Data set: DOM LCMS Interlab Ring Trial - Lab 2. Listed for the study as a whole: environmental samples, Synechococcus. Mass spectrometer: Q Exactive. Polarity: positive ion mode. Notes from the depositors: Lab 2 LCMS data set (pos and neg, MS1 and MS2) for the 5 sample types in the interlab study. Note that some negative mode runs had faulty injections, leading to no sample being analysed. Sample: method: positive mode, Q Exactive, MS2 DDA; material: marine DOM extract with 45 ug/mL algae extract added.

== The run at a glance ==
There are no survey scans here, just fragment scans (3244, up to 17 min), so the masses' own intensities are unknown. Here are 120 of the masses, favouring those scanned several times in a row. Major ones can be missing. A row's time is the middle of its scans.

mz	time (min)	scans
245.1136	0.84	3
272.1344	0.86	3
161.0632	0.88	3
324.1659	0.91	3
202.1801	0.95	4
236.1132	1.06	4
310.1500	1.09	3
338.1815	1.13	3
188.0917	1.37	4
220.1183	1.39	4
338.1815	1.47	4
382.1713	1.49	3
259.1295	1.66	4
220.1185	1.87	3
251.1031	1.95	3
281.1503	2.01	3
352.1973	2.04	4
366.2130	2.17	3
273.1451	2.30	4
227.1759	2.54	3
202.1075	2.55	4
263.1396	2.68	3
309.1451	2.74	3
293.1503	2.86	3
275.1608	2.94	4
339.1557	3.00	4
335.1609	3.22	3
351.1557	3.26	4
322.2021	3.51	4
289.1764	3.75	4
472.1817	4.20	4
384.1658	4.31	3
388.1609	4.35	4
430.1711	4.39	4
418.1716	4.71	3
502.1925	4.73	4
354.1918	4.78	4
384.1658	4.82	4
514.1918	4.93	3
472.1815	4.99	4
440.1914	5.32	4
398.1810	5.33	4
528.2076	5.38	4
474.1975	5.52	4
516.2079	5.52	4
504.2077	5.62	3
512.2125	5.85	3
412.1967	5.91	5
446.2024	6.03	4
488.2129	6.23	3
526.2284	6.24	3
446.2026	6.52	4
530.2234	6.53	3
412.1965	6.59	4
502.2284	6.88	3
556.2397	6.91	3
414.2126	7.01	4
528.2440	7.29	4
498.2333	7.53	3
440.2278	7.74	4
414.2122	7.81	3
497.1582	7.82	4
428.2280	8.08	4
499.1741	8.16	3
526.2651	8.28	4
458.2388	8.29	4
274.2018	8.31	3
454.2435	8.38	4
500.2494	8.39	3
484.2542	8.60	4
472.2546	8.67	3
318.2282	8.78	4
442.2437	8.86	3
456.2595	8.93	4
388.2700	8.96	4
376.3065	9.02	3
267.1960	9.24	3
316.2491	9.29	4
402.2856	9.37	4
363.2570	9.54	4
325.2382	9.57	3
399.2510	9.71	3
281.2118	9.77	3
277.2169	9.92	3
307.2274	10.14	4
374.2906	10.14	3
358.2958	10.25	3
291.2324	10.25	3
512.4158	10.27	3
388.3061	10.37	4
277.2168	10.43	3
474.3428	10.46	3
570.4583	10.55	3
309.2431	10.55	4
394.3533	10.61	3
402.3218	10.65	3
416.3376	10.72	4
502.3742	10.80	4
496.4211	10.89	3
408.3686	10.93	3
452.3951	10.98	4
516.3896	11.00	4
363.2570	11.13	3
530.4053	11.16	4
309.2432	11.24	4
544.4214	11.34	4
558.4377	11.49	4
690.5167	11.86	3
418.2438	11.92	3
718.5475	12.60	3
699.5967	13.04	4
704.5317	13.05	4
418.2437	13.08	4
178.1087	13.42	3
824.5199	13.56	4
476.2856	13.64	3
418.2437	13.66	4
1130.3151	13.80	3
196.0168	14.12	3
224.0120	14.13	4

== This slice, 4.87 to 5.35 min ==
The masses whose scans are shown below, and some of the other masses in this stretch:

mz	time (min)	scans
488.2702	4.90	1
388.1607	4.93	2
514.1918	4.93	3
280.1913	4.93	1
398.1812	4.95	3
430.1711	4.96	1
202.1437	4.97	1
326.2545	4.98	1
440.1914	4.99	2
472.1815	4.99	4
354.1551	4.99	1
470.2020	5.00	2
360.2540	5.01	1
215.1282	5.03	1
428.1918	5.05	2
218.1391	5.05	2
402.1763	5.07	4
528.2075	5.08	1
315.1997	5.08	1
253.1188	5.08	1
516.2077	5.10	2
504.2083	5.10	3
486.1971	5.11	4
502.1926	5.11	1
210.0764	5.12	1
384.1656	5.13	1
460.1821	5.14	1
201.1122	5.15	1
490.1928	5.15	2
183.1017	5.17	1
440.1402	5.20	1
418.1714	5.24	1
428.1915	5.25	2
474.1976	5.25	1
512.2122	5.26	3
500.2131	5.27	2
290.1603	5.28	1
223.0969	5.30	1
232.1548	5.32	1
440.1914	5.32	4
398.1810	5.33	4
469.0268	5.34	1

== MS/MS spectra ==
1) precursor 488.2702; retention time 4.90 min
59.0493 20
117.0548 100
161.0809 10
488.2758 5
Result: Small ions: 117.0548 C5H9O3+, 59.0493 C3H7O+. Tentative formulas, best first: C20H42NO12+ 0.46.

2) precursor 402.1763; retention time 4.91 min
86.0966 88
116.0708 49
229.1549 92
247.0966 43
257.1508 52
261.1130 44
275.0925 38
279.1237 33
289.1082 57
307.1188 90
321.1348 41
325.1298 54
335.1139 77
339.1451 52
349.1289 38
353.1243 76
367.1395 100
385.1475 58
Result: Composition C18H28NO9+; not identified further. Estimated probability 0.99.
Peak assignments:
261.1130: C15H17O4+
275.0925: C15H15O5+
279.1237: C15H19O5+
289.1082: C16H17O5+
307.1188: C16H19O6+
321.1348: C17H21O6+
325.1298: C16H21O7+ (C2H7NO2 lost)
335.1139: C17H19O7+
339.1451: C17H23O7+ (CH5NO2 lost)
349.1289: C18H21O7+ (2 H2O + NH3 lost)
353.1243: C17H21O8+
367.1395: C18H23O8+ (H2O + NH3 lost)

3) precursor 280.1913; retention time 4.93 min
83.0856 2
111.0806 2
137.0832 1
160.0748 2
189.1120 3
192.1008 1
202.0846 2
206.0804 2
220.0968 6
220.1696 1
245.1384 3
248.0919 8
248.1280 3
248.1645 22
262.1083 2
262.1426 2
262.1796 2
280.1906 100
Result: Ion formula probably C16H26NO3+.

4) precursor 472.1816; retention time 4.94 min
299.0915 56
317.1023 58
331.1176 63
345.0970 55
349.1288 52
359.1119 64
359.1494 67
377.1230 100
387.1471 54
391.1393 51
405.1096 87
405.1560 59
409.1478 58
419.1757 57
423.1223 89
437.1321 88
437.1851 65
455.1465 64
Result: C21H30NO11+; most likely C21H26O11 as [M+NH4]+. No structure assigned. Estimated probability 0.95.
Peak assignments:
331.1176: C18H19O6+
345.0970: C18H17O7+
349.1288: C18H21O7+
359.1119: C19H19O7+
359.1494: C20H23O6+
377.1230: C19H21O8+
391.1393: C20H23O8+
409.1478: C20H25O9+ (CH5NO2 lost)

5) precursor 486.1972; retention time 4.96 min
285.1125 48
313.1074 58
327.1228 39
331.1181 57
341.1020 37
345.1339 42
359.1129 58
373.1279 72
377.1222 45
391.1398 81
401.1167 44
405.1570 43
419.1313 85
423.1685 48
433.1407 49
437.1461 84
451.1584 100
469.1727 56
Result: Composition C22H32NO11+; not identified further. Estimated probability 0.99.
Peak assignments:
327.1228: C19H19O5+
341.1020: C19H17O6+
345.1339: C19H21O6+
359.1129: C19H19O7+
373.1279: C20H21O7+
377.1222: C19H21O8+
391.1398: C20H23O8+
437.1461: C21H25O10+
451.1584: C22H27O10+ (H2O + NH3 lost)
469.1727: C22H29O11+ (NH3 lost)

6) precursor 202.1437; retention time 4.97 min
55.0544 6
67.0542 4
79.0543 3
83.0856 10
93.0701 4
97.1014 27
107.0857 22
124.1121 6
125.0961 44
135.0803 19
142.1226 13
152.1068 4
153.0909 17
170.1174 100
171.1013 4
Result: Composition C10H20NO3+; not identified further. Estimated probability 1.00.
Peak assignments:
55.0544: C4H7+
83.0856: C6H11+
97.1014: C7H13+
107.0857: C8H11+
124.1121: C8H14N+ (C2H6O3 lost)
125.0961: C8H13O+ (C2H7NO2 lost)
135.0803: C9H11O+
142.1226: C8H16NO+ (C2H4O2 lost)
153.0909: C9H13O2+
170.1174: C9H16NO2+ (CH4O lost)

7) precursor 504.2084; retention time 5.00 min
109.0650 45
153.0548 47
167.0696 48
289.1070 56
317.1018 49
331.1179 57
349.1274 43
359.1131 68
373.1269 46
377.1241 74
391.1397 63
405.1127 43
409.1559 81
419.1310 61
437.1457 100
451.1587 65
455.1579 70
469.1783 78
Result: Composition C22H34NO12+; not identified further. Another ion of the same compound would help confirm this. Estimated probability 0.92.
Peak assignments:
109.0650: C7H9O+
153.0548: C8H9O3+
167.0696: C9H11O3+
359.1131: C19H19O7+
373.1269: C20H21O7+
377.1241: C19H21O8+
391.1397: C20H23O8+
437.1457: C21H25O10+
451.1587: C22H27O10+ (2 H2O + NH3 lost)

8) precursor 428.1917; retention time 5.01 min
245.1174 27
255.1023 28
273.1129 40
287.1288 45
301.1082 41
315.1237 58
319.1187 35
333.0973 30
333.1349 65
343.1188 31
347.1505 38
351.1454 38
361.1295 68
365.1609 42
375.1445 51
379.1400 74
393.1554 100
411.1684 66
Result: C20H30NO9+; most likely C20H26O9 as [M+NH4]+. No structure assigned. Estimated probability 0.97.
Peak assignments:
245.1174: C15H17O3+
287.1288: C17H19O4+
301.1082: C17H17O5+
315.1237: C18H19O5+
319.1187: C17H19O6+
333.0973: C17H17O7+
333.1349: C18H21O6+
343.1188: C19H19O6+
347.1505: C19H23O6+
351.1454: C18H23O7+ (C2H7NO2 lost)
361.1295: C19H21O7+
365.1609: C19H25O7+ (CH5NO2 lost)
375.1445: C20H23O7+ (2 H2O + NH3 lost)
379.1400: C19H23O8+
393.1554: C20H25O8+ (H2O + NH3 lost)

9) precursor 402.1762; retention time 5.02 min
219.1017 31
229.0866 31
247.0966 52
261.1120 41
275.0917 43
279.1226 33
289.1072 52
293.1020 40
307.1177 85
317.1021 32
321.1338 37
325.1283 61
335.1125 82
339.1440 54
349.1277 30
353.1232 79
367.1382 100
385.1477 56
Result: C18H28NO9+; most likely C18H24O9 as [M+NH4]+. No structure assigned. Estimated probability 0.95.
Peak assignments:
219.1017: C13H15O3+
261.1120: C15H17O4+
275.0917: C15H15O5+
279.1226: C15H19O5+
289.1072: C16H17O5+
293.1020: C15H17O6+
307.1177: C16H19O6+
317.1021: C17H17O6+
321.1338: C17H21O6+
325.1283: C16H21O7+ (C2H7NO2 lost)
335.1125: C17H19O7+
339.1440: C17H23O7+ (CH5NO2 lost)
349.1277: C18H21O7+ (2 H2O + NH3 lost)
353.1232: C17H21O8+
367.1382: C18H23O8+ (H2O + NH3 lost)

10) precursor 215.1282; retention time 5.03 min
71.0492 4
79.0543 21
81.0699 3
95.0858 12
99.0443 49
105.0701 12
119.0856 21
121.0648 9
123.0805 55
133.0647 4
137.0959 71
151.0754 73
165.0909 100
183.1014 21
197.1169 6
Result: Composition C11H19O4+; not identified further. Estimated probability 1.00.
Peak assignments:
79.0543: C6H7+
95.0858: C7H11+
99.0443: C5H7O2+
105.0701: C8H9+
119.0856: C9H11+
121.0648: C8H9O+
137.0959: C9H13O+ (C2H6O3 lost)
151.0754: C9H11O2+
165.0909: C10H13O2+
183.1014: C10H15O3+ (CH4O lost)
197.1169: C11H17O3+ (H2O lost)

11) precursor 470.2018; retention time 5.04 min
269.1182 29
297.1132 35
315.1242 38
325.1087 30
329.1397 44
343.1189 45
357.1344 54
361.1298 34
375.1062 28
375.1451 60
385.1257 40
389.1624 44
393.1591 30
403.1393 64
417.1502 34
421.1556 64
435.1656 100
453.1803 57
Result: Composition C22H32NO10+; not identified further. Estimated probability 1.00.
Peak assignments:
325.1087: C19H17O5+
329.1397: C19H21O5+
343.1189: C19H19O6+
357.1344: C20H21O6+
361.1298: C19H21O7+
375.1062: C19H19O8+
375.1451: C20H23O7+
403.1393: C21H23O8+
435.1656: C22H27O9+ (H2O + NH3 lost)

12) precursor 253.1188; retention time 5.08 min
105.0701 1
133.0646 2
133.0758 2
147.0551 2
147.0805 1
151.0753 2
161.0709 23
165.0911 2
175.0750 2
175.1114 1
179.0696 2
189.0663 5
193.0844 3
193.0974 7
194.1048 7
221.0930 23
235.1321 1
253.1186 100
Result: C12H17N2O4+; most likely C12H16N2O4 as [M+H]+. No structure assigned. Estimated probability 0.98.
Peak assignments:
105.0701: C8H9+
133.0646: C9H9O+
133.0758: C8H9N2+
147.0551: C8H7N2O+
147.0805: C10H11O+
151.0753: C9H11O2+
161.0709: C9H9N2O+ (C3H8O3 lost)
165.0911: C10H13O2+ (C2H4N2O2 lost)
175.0750: C11H11O2+ (CH6N2O2 lost)
179.0696: C10H11O3+ (C2H6N2O lost)
189.0663: C10H9N2O2+
193.0974: C10H13N2O2+ (C2H4O2 lost)
194.1048: C10H14N2O2+•
221.0930: C11H13N2O3+ (CH4O lost)
253.1186: C12H17N2O4+ precursor
Candidates for C12H16N2O4 [M+H]+, with the chance of each:
0.11 methyl 3-[5-(3-methoxy-3-oxopropyl)pyrazin-2-yl]propanoate, COC(=O)CCc1cnc(CCC(=O)OC)cn1
0.89 not listed

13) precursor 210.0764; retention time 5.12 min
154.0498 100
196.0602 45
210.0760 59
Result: Composition C10H12NO4+; not identified further. Estimated probability 0.99.
Peak assignments:
154.0498: C7H8NO3+ (C3H4O lost)
196.0602: C9H10NO4+ (CH2 lost)
210.0760: C10H12NO4+ precursor

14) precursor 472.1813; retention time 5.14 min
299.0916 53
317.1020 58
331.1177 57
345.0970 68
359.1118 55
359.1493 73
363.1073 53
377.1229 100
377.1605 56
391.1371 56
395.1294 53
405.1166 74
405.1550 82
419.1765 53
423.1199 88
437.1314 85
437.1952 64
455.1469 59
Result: C21H30NO11+; most likely C21H26O11 as [M+NH4]+. No structure assigned. Estimated probability 0.94.
Peak assignments:
331.1177: C18H19O6+
345.0970: C18H17O7+
359.1118: C19H19O7+
359.1493: C20H23O6+
363.1073: C18H19O8+
377.1229: C19H21O8+
377.1605: C20H25O7+ (CH5NO4 lost)
405.1166: C20H21O9+

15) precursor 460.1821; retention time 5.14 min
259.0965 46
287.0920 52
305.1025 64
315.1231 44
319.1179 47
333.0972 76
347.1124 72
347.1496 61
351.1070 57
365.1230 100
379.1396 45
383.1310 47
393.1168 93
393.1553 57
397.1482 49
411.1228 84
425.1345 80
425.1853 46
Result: C20H30NO11+; most likely C20H26O11 as [M+NH4]+. No structure assigned. Estimated probability 0.96.
Peak assignments:
315.1231: C18H19O5+
319.1179: C17H19O6+
333.0972: C17H17O7+
347.1124: C18H19O7+
347.1496: C19H23O6+
351.1070: C17H19O8+
365.1230: C18H21O8+
379.1396: C19H23O8+
393.1168: C19H21O9+
397.1482: C19H25O9+ (CH5NO2 lost)

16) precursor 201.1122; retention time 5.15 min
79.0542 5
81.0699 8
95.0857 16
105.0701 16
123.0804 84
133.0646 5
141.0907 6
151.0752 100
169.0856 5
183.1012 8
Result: Composition C10H17O4+; not identified further. Estimated probability 1.00.
Peak assignments:
79.0542: C6H7+
81.0699: C6H9+
95.0857: C7H11+
105.0701: C8H9+
133.0646: C9H9O+
141.0907: C8H13O2+ (C2H4O2 lost)
151.0752: C9H11O2+
169.0856: C9H13O3+ (CH4O lost)
183.1012: C10H15O3+ (H2O lost)

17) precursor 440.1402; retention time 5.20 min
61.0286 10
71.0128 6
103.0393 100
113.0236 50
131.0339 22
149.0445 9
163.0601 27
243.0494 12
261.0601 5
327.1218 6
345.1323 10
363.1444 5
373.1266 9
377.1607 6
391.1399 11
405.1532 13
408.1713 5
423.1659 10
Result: C16H26NO13+; most likely C16H22O13 as [M+NH4]+. No structure assigned. Estimated probability 0.89.
Peak assignments:
61.0286: C2H5O2+
71.0128: C3H3O2+
103.0393: C4H7O3+
113.0236: C5H5O3+
131.0339: C5H7O4+
149.0445: C5H9O5+
163.0601: C6H11O5+
243.0494: C10H11O7+
261.0601: C10H13O8+

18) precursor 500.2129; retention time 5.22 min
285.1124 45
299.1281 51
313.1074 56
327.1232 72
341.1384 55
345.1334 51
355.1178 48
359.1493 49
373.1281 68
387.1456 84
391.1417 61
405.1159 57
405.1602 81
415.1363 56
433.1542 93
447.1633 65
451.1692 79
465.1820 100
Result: Ion formula probably C23H34NO11+.

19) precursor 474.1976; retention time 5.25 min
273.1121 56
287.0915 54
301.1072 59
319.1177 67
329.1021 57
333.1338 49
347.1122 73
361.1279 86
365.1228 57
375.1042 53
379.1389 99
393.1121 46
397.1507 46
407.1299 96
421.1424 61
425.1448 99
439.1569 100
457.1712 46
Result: Composition C21H32NO11+; not identified further. Estimated probability 0.97.
Peak assignments:
329.1021: C18H17O6+
333.1338: C18H21O6+
347.1122: C18H19O7+
361.1279: C19H21O7+
365.1228: C18H21O8+
379.1389: C19H23O8+
397.1507: C19H25O9+ (C2H7NO2 lost)
425.1448: C20H25O10+
457.1712: C21H29O11+ (NH3 lost)

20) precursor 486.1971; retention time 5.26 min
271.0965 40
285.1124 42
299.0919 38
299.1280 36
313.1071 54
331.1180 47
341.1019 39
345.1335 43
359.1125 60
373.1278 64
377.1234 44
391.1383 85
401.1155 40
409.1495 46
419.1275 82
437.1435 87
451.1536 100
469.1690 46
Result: Composition C22H32NO11+; not identified further. Estimated probability 0.99.
Peak assignments:
341.1019: C19H17O6+
345.1335: C19H21O6+
359.1125: C19H19O7+
373.1278: C20H21O7+
377.1234: C19H21O8+
391.1383: C20H23O8+
409.1495: C20H25O9+ (C2H7NO2 lost)
437.1435: C21H25O10+
469.1690: C22H29O11+ (NH3 lost)

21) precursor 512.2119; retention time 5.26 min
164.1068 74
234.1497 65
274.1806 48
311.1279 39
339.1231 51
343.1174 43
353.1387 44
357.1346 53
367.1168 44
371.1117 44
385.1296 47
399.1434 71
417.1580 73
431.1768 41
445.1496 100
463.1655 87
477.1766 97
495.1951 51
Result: Ion formula probably C24H34NO11+. This scan alone may not settle the call.

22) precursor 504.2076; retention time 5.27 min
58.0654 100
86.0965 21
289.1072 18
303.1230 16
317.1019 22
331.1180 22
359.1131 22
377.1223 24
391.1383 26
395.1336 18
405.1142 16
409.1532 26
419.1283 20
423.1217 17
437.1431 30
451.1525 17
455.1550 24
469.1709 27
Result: Ion formula probably C22H34NO12+. Another ion of the same compound would help confirm this. Estimated probability 0.89.
Peak assignments:
58.0654: C3H8N+
86.0965: C5H12N+
359.1131: C19H19O7+
377.1223: C19H21O8+
391.1383: C20H23O8+
395.1336: C19H23O9+
437.1431: C21H25O10+
455.1550: C21H27O11+
469.1709: C22H29O11+ (H2O + NH3 lost)

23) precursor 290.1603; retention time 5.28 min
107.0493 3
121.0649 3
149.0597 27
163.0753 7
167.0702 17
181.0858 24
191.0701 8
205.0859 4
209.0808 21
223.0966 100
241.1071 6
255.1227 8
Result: Composition C13H24NO6+; not identified further. Estimated probability 1.00.
Peak assignments:
149.0597: C9H9O2+
163.0753: C10H11O2+
181.0858: C10H13O3+
191.0701: C11H11O3+
205.0859: C12H13O3+
209.0808: C11H13O4+
223.0966: C12H15O4+
241.1071: C12H17O5+
255.1227: C13H19O5+ (H2O + NH3 lost)

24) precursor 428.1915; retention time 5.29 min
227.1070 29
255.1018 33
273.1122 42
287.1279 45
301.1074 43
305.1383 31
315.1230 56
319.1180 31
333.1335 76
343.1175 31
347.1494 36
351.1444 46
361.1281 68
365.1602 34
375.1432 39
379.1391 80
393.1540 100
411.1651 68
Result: C20H30NO9+; most likely C20H26O9 as [M+NH4]+. No structure assigned. Estimated probability 0.94.
Peak assignments:
227.1070: C15H15O2+
287.1279: C17H19O4+
301.1074: C17H17O5+
305.1383: C17H21O5+
315.1230: C18H19O5+
319.1180: C17H19O6+
333.1335: C18H21O6+
343.1175: C19H19O6+
347.1494: C19H23O6+
351.1444: C18H23O7+ (C2H7NO2 lost)
361.1281: C19H21O7+
365.1602: C19H25O7+ (CH5NO2 lost)
375.1432: C20H23O7+ (2 H2O + NH3 lost)
379.1391: C19H23O8+
393.1540: C20H25O8+ (H2O + NH3 lost)
411.1651: C20H27O9+ (NH3 lost)

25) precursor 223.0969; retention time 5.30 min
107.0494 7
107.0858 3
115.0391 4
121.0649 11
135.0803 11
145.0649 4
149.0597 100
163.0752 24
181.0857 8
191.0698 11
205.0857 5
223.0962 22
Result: Composition C12H15O4+; not identified further. Estimated probability 1.00.
Peak assignments:
107.0494: C7H7O+
121.0649: C8H9O+
135.0803: C9H11O+ (C3H4O3 lost)
145.0649: C10H9O+ (C2H6O3 lost)
149.0597: C9H9O2+ (C3H6O2 lost)
163.0752: C10H11O2+ (C2H4O2 lost)
181.0857: C10H13O3+ (C2H2O lost)
191.0698: C11H11O3+ (CH4O lost)
205.0857: C12H13O3+ (H2O lost)
223.0962: C12H15O4+ precursor

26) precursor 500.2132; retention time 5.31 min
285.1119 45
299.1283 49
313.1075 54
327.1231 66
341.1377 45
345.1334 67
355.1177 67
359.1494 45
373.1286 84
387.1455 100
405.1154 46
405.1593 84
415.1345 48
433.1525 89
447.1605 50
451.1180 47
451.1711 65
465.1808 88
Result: Ion formula probably C23H34NO11+.

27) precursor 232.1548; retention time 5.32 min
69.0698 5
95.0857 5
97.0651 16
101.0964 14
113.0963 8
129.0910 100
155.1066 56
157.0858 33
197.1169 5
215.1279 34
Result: Composition C11H22NO4+; not identified further. Estimated probability 1.00.
Peak assignments:
69.0698: C5H9+
95.0857: C7H11+
97.0651: C6H9O+
101.0964: C6H13O+
113.0963: C7H13O+
129.0910: C7H13O2+
155.1066: C9H15O2+ (C2H7NO2 lost)
157.0858: C8H13O3+ (C3H9NO lost)
197.1169: C11H17O3+ (H2O + NH3 lost)
215.1279: C11H19O4+ (NH3 lost)

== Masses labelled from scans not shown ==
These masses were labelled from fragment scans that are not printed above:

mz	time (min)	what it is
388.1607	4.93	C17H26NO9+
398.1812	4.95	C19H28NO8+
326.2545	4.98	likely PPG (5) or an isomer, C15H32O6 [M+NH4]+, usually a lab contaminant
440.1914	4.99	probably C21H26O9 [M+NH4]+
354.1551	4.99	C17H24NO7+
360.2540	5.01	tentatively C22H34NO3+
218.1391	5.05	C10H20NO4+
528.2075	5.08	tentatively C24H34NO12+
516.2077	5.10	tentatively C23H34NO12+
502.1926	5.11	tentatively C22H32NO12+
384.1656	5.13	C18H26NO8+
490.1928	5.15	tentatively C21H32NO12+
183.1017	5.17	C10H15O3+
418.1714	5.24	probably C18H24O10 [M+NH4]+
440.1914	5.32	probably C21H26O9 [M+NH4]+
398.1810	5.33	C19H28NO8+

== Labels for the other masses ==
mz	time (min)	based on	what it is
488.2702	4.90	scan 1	unlabelled
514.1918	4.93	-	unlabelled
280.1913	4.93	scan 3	tentatively C16H26NO3+
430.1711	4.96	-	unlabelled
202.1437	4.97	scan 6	C10H20NO3+
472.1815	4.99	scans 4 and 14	probably C21H26O11 [M+NH4]+
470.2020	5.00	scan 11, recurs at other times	C22H32NO10+ (perhaps background, or a peak's tail)
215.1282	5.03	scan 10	C11H19O4+
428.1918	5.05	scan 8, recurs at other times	probably C20H26O9 [M+NH4]+ (perhaps background, or a peak's tail)
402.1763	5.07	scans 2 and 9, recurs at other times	probably C18H24O9 [M+NH4]+ (perhaps background, or a peak's tail)
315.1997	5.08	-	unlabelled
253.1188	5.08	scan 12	probably C12H16N2O4 [M+H]+
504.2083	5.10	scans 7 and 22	probably C22H34NO12+
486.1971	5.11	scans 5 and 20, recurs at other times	C22H32NO11+ (perhaps background, or a peak's tail)
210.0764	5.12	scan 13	C10H12NO4+
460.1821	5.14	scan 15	probably C20H26O11 [M+NH4]+
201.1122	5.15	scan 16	C10H17O4+
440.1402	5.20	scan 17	probably C16H22O13 [M+NH4]+
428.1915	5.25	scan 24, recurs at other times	probably C20H26O9 [M+NH4]+ (perhaps background, or a peak's tail)
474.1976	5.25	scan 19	C21H32NO11+
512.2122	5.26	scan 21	tentatively C24H34NO11+
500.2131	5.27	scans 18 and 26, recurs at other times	tentatively C23H34NO11+ (perhaps background, or a peak's tail)
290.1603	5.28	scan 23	C13H24NO6+
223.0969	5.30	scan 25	C12H15O4+
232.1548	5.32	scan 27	C11H22NO4+
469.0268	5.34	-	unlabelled